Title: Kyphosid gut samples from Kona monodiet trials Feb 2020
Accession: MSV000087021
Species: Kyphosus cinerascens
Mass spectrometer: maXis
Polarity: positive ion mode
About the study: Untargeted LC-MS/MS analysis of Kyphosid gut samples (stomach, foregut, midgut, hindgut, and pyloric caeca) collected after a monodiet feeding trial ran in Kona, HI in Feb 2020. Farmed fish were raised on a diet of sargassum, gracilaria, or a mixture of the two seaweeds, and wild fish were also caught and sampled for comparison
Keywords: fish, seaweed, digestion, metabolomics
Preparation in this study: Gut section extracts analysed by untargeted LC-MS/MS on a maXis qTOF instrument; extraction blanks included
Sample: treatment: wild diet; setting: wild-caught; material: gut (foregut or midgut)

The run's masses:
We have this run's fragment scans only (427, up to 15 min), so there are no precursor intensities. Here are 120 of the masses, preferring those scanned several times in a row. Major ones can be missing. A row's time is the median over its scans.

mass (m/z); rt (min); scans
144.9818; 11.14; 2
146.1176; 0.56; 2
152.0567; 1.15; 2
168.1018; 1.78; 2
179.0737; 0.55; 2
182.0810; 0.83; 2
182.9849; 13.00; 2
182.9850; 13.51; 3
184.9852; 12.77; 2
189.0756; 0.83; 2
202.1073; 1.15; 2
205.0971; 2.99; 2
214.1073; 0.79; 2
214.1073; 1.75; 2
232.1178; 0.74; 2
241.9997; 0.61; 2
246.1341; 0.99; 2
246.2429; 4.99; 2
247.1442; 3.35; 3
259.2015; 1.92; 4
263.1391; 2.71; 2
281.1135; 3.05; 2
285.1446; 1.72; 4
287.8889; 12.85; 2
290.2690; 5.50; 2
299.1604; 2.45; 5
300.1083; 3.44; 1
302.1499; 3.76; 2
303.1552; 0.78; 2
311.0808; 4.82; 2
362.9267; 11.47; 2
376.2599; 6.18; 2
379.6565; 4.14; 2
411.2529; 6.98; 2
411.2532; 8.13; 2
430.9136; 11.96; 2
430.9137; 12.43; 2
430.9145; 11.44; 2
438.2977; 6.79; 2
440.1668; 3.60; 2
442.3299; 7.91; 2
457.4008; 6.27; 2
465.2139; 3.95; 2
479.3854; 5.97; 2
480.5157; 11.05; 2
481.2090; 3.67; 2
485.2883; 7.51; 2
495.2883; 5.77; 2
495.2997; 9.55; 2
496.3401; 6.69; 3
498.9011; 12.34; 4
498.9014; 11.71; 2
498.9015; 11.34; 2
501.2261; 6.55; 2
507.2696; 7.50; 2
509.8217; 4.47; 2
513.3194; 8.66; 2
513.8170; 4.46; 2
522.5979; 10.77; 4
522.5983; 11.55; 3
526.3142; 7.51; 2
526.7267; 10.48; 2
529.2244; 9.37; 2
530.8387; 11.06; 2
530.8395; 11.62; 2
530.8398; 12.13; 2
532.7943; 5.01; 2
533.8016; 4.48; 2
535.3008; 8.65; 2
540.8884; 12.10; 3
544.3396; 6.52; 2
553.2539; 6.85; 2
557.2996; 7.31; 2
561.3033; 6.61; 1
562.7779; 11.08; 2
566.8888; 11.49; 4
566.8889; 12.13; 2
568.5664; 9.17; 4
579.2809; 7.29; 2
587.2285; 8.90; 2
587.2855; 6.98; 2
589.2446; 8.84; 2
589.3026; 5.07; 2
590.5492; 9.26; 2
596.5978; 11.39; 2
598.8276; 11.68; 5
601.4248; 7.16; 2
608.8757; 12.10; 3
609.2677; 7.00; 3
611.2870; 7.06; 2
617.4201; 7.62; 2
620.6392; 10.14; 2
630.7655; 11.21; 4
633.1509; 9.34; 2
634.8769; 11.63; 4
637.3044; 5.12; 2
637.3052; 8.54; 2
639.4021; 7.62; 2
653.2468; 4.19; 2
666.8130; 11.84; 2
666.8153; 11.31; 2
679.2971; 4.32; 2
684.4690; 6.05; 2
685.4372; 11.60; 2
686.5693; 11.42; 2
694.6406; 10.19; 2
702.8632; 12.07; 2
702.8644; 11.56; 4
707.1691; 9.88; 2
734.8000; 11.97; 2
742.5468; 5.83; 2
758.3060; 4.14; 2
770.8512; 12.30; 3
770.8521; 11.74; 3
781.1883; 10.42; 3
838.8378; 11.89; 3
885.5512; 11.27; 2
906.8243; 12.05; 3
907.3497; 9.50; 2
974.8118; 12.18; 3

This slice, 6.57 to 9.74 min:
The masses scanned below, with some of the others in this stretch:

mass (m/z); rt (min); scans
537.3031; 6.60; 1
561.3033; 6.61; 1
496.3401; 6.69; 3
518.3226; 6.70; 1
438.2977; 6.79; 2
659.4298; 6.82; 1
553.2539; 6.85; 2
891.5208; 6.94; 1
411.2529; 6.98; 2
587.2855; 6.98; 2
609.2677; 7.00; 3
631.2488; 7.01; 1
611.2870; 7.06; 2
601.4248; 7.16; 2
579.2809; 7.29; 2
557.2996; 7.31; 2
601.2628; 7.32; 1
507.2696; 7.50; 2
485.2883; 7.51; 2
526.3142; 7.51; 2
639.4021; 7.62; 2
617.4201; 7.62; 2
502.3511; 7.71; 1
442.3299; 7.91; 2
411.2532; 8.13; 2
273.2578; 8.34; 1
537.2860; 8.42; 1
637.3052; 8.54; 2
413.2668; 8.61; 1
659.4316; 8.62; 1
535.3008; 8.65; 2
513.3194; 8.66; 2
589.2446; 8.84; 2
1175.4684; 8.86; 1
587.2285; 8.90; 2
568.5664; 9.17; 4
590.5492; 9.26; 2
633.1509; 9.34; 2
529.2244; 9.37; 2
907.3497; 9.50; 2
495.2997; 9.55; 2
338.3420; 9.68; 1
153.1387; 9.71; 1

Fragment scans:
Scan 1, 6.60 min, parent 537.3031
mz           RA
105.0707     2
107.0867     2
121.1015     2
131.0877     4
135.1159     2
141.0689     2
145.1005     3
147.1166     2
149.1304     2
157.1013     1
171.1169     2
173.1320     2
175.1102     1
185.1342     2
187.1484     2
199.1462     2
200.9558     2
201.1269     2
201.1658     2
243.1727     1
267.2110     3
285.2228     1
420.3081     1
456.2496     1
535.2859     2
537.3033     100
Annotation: Ion formula probably C27H46NaO9+.
Annotated peaks:
- m/z 537.3033 precursor
- m/z 267.2110 C20H27+
- m/z 243.1727 C15H24NaO+
- m/z 201.1269 C14H17O+
- m/z 187.1484 C14H19+
- m/z 175.1102 C10H16NaO+
- m/z 173.1320 C13H17+
- m/z 171.1169 C13H15+
- m/z 157.1013 C12H13+
- m/z 147.1166 C11H15+
- m/z 145.1005 C11H13+
- m/z 141.0689 C11H9+
- m/z 135.1159 C10H15+
- m/z 121.1015 C9H13+
- m/z 105.0707 C8H9+

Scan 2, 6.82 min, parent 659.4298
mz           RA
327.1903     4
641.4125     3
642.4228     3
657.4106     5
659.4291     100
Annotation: Ion formula probably C40H60NaO6+. This scan alone may not settle the call.

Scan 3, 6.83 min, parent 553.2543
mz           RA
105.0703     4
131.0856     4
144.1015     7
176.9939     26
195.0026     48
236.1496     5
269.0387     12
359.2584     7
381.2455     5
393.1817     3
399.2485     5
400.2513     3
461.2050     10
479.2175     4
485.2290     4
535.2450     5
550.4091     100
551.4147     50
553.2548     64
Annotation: Composition C26H43NaO9P+; not identified further. This scan alone may not settle the call. Much of the strong signal is not assigned to this ion.

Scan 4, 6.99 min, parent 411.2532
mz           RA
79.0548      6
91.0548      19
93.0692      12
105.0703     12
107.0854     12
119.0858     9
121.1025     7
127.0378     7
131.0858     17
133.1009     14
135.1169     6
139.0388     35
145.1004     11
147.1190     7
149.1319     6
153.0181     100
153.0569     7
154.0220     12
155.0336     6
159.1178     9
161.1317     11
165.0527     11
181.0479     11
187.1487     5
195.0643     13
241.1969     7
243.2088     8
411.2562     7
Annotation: [M+H]+ of C26H34O4; a weak lead is CCC=CCC=CCC=CCC=CCC=CCCCC(=O)c1c(O)cc(O)cc1O or something close to it.
Structure candidates, most likely first:
- CCC=CCC=CCC=CCC=CCC=CCCCC(=O)c1c(O)cc(O)cc1O as [M+H]+ (31%)
- CCCC(O)CC=CCC=CCC=CCC=CCCCC(=O)c1c(O)cc(O)cc1O as [M+H-H2O]+ (3%)
- something else (66%)
Annotated peaks:
- m/z 411.2562 precursor
- m/z 195.0643 C10H11O4+
- m/z 187.1487 C14H19+
- m/z 161.1317 C12H17+
- m/z 159.1178 C12H15+
- m/z 155.0336 C7H7O4+
- m/z 153.0181 C7H5O4+
- m/z 149.1319 C11H17+
- m/z 145.1004 C11H13+
- m/z 139.0388 C7H7O3+
- m/z 135.1169 C10H15+
- m/z 133.1009 C10H13+
- m/z 131.0858 C10H11+
- m/z 119.0858 C9H11+
- m/z 107.0854 C8H11+
- m/z 105.0703 C8H9+
- m/z 93.0692 C7H9+
- m/z 91.0548 C7H7+
- m/z 79.0548 C6H7+

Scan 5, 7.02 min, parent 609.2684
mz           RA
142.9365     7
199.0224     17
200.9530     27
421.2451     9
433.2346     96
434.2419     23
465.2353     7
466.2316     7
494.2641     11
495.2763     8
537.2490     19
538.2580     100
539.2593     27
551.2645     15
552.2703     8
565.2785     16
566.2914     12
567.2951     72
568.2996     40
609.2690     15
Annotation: C32H42NaO10+; most likely C32H42O10 as [M+Na]+. No structure assigned. This scan alone may not settle the call.
Annotated peaks:
- m/z 609.2690 precursor
- m/z 565.2785 C31H42NaO8+ (CO2 lost)
- m/z 551.2645 C32H39O8+
- m/z 538.2580 C31H38O8+•
- m/z 537.2490 C31H37O8+
- m/z 494.2641 C28H39NaO6+•
- m/z 434.2419 C26H35NaO4+•
- m/z 433.2346 C26H34NaO4+

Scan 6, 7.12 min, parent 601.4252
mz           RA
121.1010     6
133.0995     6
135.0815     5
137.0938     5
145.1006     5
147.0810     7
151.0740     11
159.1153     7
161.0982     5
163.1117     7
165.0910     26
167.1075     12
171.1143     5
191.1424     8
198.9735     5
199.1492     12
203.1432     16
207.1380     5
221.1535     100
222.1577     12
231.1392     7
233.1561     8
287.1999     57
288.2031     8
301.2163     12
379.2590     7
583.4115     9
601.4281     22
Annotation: Ion formula probably C40H57O4+.
Annotated peaks:
- m/z 601.4281 precursor
- m/z 301.2163 C20H29O2+
- m/z 287.1999 C19H27O2+
- m/z 221.1535 C14H21O2+
- m/z 207.1380 C13H19O2+
- m/z 203.1432 C14H19O+
- m/z 191.1424 C13H19O+
- m/z 167.1075 C10H15O2+
- m/z 165.0910 C10H13O2+
- m/z 163.1117 C11H15O+
- m/z 147.0810 C10H11O+
- m/z 145.1006 C11H13+
- m/z 135.0815 C9H11O+
- m/z 121.1010 C9H13+

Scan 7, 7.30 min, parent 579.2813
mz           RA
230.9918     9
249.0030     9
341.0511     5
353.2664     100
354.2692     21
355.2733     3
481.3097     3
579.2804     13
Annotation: Probably SQMG 16:0, C25H48O11S, as [M+Na]+.
Annotated peaks:
- m/z 579.2804 precursor
- m/z 353.2664 C19H38NaO4+
- m/z 341.0511 C9H18NaO10S+

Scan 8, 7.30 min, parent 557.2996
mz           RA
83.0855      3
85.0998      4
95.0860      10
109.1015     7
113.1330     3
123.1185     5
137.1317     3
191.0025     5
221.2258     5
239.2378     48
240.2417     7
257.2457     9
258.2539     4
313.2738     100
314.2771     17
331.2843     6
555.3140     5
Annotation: Elutes with scan 7, and the two masses fit one molecule, C25H48O11S, as [M+Na]+ there and [M+H]+ here. A weak lead: SQMG 16:0, C25H48O11S, [M+H]+.
Annotated peaks:
- m/z 331.2843 C19H39O4+
- m/z 313.2738 C19H37O3+
- m/z 239.2378 C16H31O+
- m/z 221.2258 C16H29+
- m/z 109.1015 C8H13+
- m/z 95.0860 C7H11+

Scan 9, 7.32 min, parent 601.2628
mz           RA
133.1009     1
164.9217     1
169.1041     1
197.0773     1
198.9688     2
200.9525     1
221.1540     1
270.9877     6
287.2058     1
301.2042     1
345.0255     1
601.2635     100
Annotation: Elutes with scan 7, and together they fit one molecule, C25H48O11S, as [M+Na]+ there and [M+2Na-H]+ here. Going by this scan only: Ion formula probably C32H41O11+. This scan alone may not settle the call.
Annotated peaks:
- m/z 601.2635 precursor
- m/z 345.0255 C16H9O9+
- m/z 221.1540 C14H21O2+
- m/z 133.1009 C10H13+

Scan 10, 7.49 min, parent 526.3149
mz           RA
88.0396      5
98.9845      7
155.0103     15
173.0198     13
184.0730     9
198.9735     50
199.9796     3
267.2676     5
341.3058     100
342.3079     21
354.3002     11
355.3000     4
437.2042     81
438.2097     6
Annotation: A weak lead: LPS 18:0, C24H48NO9P, [M+H]+.

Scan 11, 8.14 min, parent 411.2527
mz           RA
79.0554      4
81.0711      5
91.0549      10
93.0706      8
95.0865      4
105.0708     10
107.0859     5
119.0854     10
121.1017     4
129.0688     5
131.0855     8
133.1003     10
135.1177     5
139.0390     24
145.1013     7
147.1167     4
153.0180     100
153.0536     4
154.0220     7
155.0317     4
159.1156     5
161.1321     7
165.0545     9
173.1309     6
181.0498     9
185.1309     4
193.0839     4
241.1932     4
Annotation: [M+H]+ of C26H34O4; a weak lead is CCC=CCC=CCC=CCC=CCC=CCCCC(=O)c1c(O)cc(O)cc1O or something close to it.
Structure candidates, most likely first:
- CCC=CCC=CCC=CCC=CCC=CCCCC(=O)c1c(O)cc(O)cc1O as [M+H]+ (31%)
- CCCC(O)CC=CCC=CCC=CCC=CCCCC(=O)c1c(O)cc(O)cc1O as [M+H-H2O]+ (3%)
- something else (66%)
Annotated peaks:
- m/z 181.0498 C9H9O4+
- m/z 165.0545 C9H9O3+
- m/z 161.1321 C12H17+
- m/z 153.0180 C7H5O4+
- m/z 145.1013 C11H13+
- m/z 139.0390 C7H7O3+
- m/z 135.1177 C10H15+
- m/z 133.1003 C10H13+
- m/z 131.0855 C10H11+
- m/z 121.1017 C9H13+
- m/z 119.0854 C9H11+
- m/z 107.0859 C8H11+
- m/z 105.0708 C8H9+
- m/z 93.0706 C7H9+
- m/z 91.0549 C7H7+

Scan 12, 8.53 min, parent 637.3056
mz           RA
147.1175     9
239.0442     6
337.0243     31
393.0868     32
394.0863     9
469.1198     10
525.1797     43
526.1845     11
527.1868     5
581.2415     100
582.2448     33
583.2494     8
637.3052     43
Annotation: Ion formula probably C33H51O8P2+.
Structure candidates for C33H50O8P2 [M+H]+, most likely first:
- CC(C)(C)c1ccc(OP2(=O)OCC3(CO2)COP(=O)(Oc2ccc(C(C)(C)C)cc2C(C)(C)C)OC3)c(C(C)(C)C)c1 (47%)
- something else (53%)
Annotated peaks:
- m/z 637.3052 precursor
- m/z 581.2415 C29H43O8P2+ (C4H8 lost)
- m/z 525.1797 C25H35O8P2+
- m/z 393.0868 C15H23O8P2+
- m/z 337.0243 C11H15O8P2+
- m/z 239.0442 C4H17O7P2+
- m/z 147.1175 C11H15+

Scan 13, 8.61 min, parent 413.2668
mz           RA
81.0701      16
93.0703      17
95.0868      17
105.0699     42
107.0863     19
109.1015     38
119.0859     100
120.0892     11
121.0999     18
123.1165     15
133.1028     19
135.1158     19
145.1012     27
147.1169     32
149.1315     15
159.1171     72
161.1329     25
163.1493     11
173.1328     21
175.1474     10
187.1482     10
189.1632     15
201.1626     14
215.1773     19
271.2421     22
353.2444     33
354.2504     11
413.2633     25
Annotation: C24H38NaO4+; most likely C24H38O4 as [M+Na]+. No structure assigned.
Annotated peaks:
- m/z 413.2633 precursor
- m/z 353.2444 C22H34NaO2+ (C2H4O2 lost)
- m/z 271.2421 C20H31+
- m/z 189.1632 C14H21+
- m/z 187.1482 C14H19+
- m/z 175.1474 C13H19+
- m/z 173.1328 C13H17+
- m/z 161.1329 C12H17+
- m/z 159.1171 C12H15+
- m/z 149.1315 C11H17+
- m/z 147.1169 C11H15+
- m/z 145.1012 C11H13+
- m/z 123.1165 C9H15+
- m/z 119.0859 C9H11+
- m/z 109.1015 C8H13+
- m/z 107.0863 C8H11+
- m/z 105.0699 C8H9+
- m/z 93.0703 C7H9+
- m/z 81.0701 C6H9+

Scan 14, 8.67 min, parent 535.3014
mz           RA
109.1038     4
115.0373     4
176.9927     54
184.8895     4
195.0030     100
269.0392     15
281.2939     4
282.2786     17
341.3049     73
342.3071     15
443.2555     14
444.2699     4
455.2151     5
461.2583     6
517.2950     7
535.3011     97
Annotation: Probably LPG 18:0, C24H49O9P, as [M+Na]+.
Annotated peaks:
- m/z 535.3011 precursor
- m/z 443.2555 C23H40O6P+
- m/z 341.3049 C21H41O3+
- m/z 195.0030 C3H9NaO6P+
- m/z 176.9927 C3H7NaO5P+

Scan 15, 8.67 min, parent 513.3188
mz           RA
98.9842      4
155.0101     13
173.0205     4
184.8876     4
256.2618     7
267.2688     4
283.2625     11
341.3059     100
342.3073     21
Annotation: Comes out with scan 14, and together they fit one molecule, C24H49O9P, as [M+Na]+ there and [M+H]+ here. Probably LPG 18:0, C24H49O9P, as [M+H]+.
Annotated peaks:
- m/z 341.3059 C21H41O3+
- m/z 283.2625 C18H35O2+
- m/z 173.0205 C3H10O6P+
- m/z 155.0101 C3H8O5P+
- m/z 98.9842 H4O4P+

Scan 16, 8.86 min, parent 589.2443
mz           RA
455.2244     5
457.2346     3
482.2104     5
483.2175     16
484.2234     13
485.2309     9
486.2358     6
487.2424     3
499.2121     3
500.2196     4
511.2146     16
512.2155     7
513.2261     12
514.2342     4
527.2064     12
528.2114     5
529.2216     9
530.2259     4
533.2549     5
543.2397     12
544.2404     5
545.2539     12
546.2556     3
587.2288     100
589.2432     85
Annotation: Ion formula probably C35H33N4O5+.

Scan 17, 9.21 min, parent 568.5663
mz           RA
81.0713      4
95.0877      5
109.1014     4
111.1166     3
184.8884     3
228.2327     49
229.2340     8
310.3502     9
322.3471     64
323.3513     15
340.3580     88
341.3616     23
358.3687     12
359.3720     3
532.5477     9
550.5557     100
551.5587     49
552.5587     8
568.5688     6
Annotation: A weak lead: Cer 36:0;O2, C36H73NO3, [M+H]+.
Annotated peaks:
- m/z 568.5688 precursor
- m/z 550.5557 C36H72NO2+ (H2O lost)
- m/z 358.3687 C22H48NO2+
- m/z 340.3580 C22H46NO+
- m/z 322.3471 C22H44N+
- m/z 228.2327 C14H30NO+
- m/z 109.1014 C8H13+

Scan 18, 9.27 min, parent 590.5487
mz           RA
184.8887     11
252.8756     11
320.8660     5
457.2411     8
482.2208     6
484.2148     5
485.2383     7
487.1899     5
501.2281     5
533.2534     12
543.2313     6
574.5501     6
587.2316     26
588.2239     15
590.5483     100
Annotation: Composition C36H73NNaO3+; not identified further. This ion alone may not settle the call.

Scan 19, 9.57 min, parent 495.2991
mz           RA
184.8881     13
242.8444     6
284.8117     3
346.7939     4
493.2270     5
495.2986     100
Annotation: Ion formula probably C29H45NaO3P+. This ion alone may not settle the call.

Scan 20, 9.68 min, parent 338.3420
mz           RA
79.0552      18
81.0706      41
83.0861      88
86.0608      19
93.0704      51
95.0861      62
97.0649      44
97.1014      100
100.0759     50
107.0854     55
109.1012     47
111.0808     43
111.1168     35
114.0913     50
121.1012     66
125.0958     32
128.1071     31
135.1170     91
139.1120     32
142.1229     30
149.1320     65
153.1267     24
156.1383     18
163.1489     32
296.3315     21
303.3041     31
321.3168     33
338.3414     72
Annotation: C22H44NO+; most likely C22H43NO as [M+H]+. No structure assigned. Class: Fatty Acyls.
Annotated peaks:
- m/z 338.3414 precursor
- m/z 303.3041 C22H39+ (H2O + NH3 lost)
- m/z 296.3315 C20H42N+ (C2H2O lost)
- m/z 163.1489 C12H19+
- m/z 156.1383 C9H18NO+
- m/z 153.1267 C10H17O+
- m/z 149.1320 C11H17+
- m/z 142.1229 C8H16NO+
- m/z 139.1120 C9H15O+
- m/z 135.1170 C10H15+
- m/z 128.1071 C7H14NO+
- m/z 125.0958 C8H13O+
- m/z 121.1012 C9H13+
- m/z 114.0913 C6H12NO+
- m/z 111.1168 C8H15+
- m/z 111.0808 C7H11O+
- m/z 109.1012 C8H13+
- m/z 107.0854 C8H11+
- m/z 100.0759 C5H10NO+
- m/z 97.1014 C7H13+
- m/z 97.0649 C6H9O+
- m/z 95.0861 C7H11+
- m/z 93.0704 C7H9+
- m/z 86.0608 C4H8NO+
- m/z 83.0861 C6H11+
- m/z 81.0706 C6H9+
- m/z 79.0552 C6H7+

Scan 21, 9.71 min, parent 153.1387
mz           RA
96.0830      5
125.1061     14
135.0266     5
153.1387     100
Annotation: Composition C9H17N2+; not identified further.

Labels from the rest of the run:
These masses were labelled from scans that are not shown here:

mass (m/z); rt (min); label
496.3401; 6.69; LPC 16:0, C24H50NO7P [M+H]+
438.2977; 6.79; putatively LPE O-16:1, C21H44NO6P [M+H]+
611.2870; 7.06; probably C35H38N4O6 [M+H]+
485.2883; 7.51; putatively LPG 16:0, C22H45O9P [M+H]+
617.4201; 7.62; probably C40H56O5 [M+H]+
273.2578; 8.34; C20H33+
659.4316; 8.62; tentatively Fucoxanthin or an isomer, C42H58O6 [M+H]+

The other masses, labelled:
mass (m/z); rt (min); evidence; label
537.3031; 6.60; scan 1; tentatively C27H46NaO9+
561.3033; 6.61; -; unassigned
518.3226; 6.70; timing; probably [M+Na]+ of the molecule that gives 496.3401 (LPC 16:0)
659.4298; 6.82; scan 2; tentatively C40H60NaO6+
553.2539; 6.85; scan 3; probably C26H43NaO9P+ (the spectrum may be mixed)
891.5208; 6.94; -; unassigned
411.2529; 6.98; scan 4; tentatively CCC=CCC=CCC=CCC=CCC=CCCCC(=O)c1c(O)cc(O)cc1O or an isomer, C26H34O4 [M+H]+
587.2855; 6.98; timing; probably [M+H]+ of the molecule that gives 609.2677 (C32H42O10)
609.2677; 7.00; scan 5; probably C32H42O10 [M+Na]+
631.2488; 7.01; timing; probably [M+2Na-H]+ of the molecule that gives 609.2677 (C32H42O10)
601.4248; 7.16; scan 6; tentatively C40H57O4+
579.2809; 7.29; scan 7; likely SQMG 16:0, C25H48O11S [M+Na]+
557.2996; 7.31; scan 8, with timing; probably [M+H]+ of the molecule that gives 579.2809 (likely SQMG 16:0)
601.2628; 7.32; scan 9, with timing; tentatively C32H41O11+, though it may just be [M+2Na-H]+ of the molecule that gives 579.2809 (likely SQMG 16:0)
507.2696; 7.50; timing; probably [M+Na]+ of the molecule that gives 485.2883 (putatively LPG 16:0)
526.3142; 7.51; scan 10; tentatively LPS 18:0, C24H48NO9P [M+H]+
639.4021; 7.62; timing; probably [M+Na]+ of the molecule that gives 617.4201 (C40H56O5)
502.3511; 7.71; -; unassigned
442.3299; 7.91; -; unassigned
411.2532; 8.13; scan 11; tentatively CCC=CCC=CCC=CCC=CCC=CCCCC(=O)c1c(O)cc(O)cc1O or an isomer, C26H34O4 [M+H]+
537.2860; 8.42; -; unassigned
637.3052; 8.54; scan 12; tentatively C33H51O8P2+
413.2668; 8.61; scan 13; probably C24H38O4 [M+Na]+
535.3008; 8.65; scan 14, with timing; probably [M+Na]+ of the molecule that gives 513.3194 (likely LPG 18:0)
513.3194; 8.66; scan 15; likely LPG 18:0, C24H49O9P [M+H]+
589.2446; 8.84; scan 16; tentatively C35H33N4O5+
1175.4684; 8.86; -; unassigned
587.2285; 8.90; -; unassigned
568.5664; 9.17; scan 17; tentatively Cer 36:0;O2, C36H73NO3 [M+H]+
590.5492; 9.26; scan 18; probably C36H73NNaO3+
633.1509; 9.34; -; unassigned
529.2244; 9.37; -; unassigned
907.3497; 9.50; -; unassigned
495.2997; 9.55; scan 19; tentatively C29H45NaO3P+
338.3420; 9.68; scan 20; probably C22H43NO [M+H]+
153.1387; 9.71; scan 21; probably C9H17N2+

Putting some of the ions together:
- At 6.69 min, 2 masses probably come from one molecule, LPC 16:0 (C24H50NO7P): 496.3401 [M+H]+ and 518.3226 [M+Na]+.
- At 7.00 min, 3 masses probably come from one molecule, C32H42O10: 609.2677 [M+Na]+, 587.2855 [M+H]+ and 631.2488 [M+2Na-H]+.
- At 7.29 min, 2 masses probably come from one molecule, likely SQMG 16:0 (C25H48O11S): 579.2809 [M+Na]+ and 557.2996 [M+H]+.
- At 7.51 min, 2 masses probably come from one molecule, putatively LPG 16:0 (C22H45O9P): 485.2883 [M+H]+ and 507.2696 [M+Na]+.
- At 7.62 min, 2 masses probably come from one molecule, C40H56O5: 617.4201 [M+H]+ and 639.4021 [M+Na]+.
- At 8.66 min, 2 masses probably come from one molecule, likely LPG 18:0 (C24H49O9P): 513.3194 [M+H]+ and 535.3008 [M+Na]+.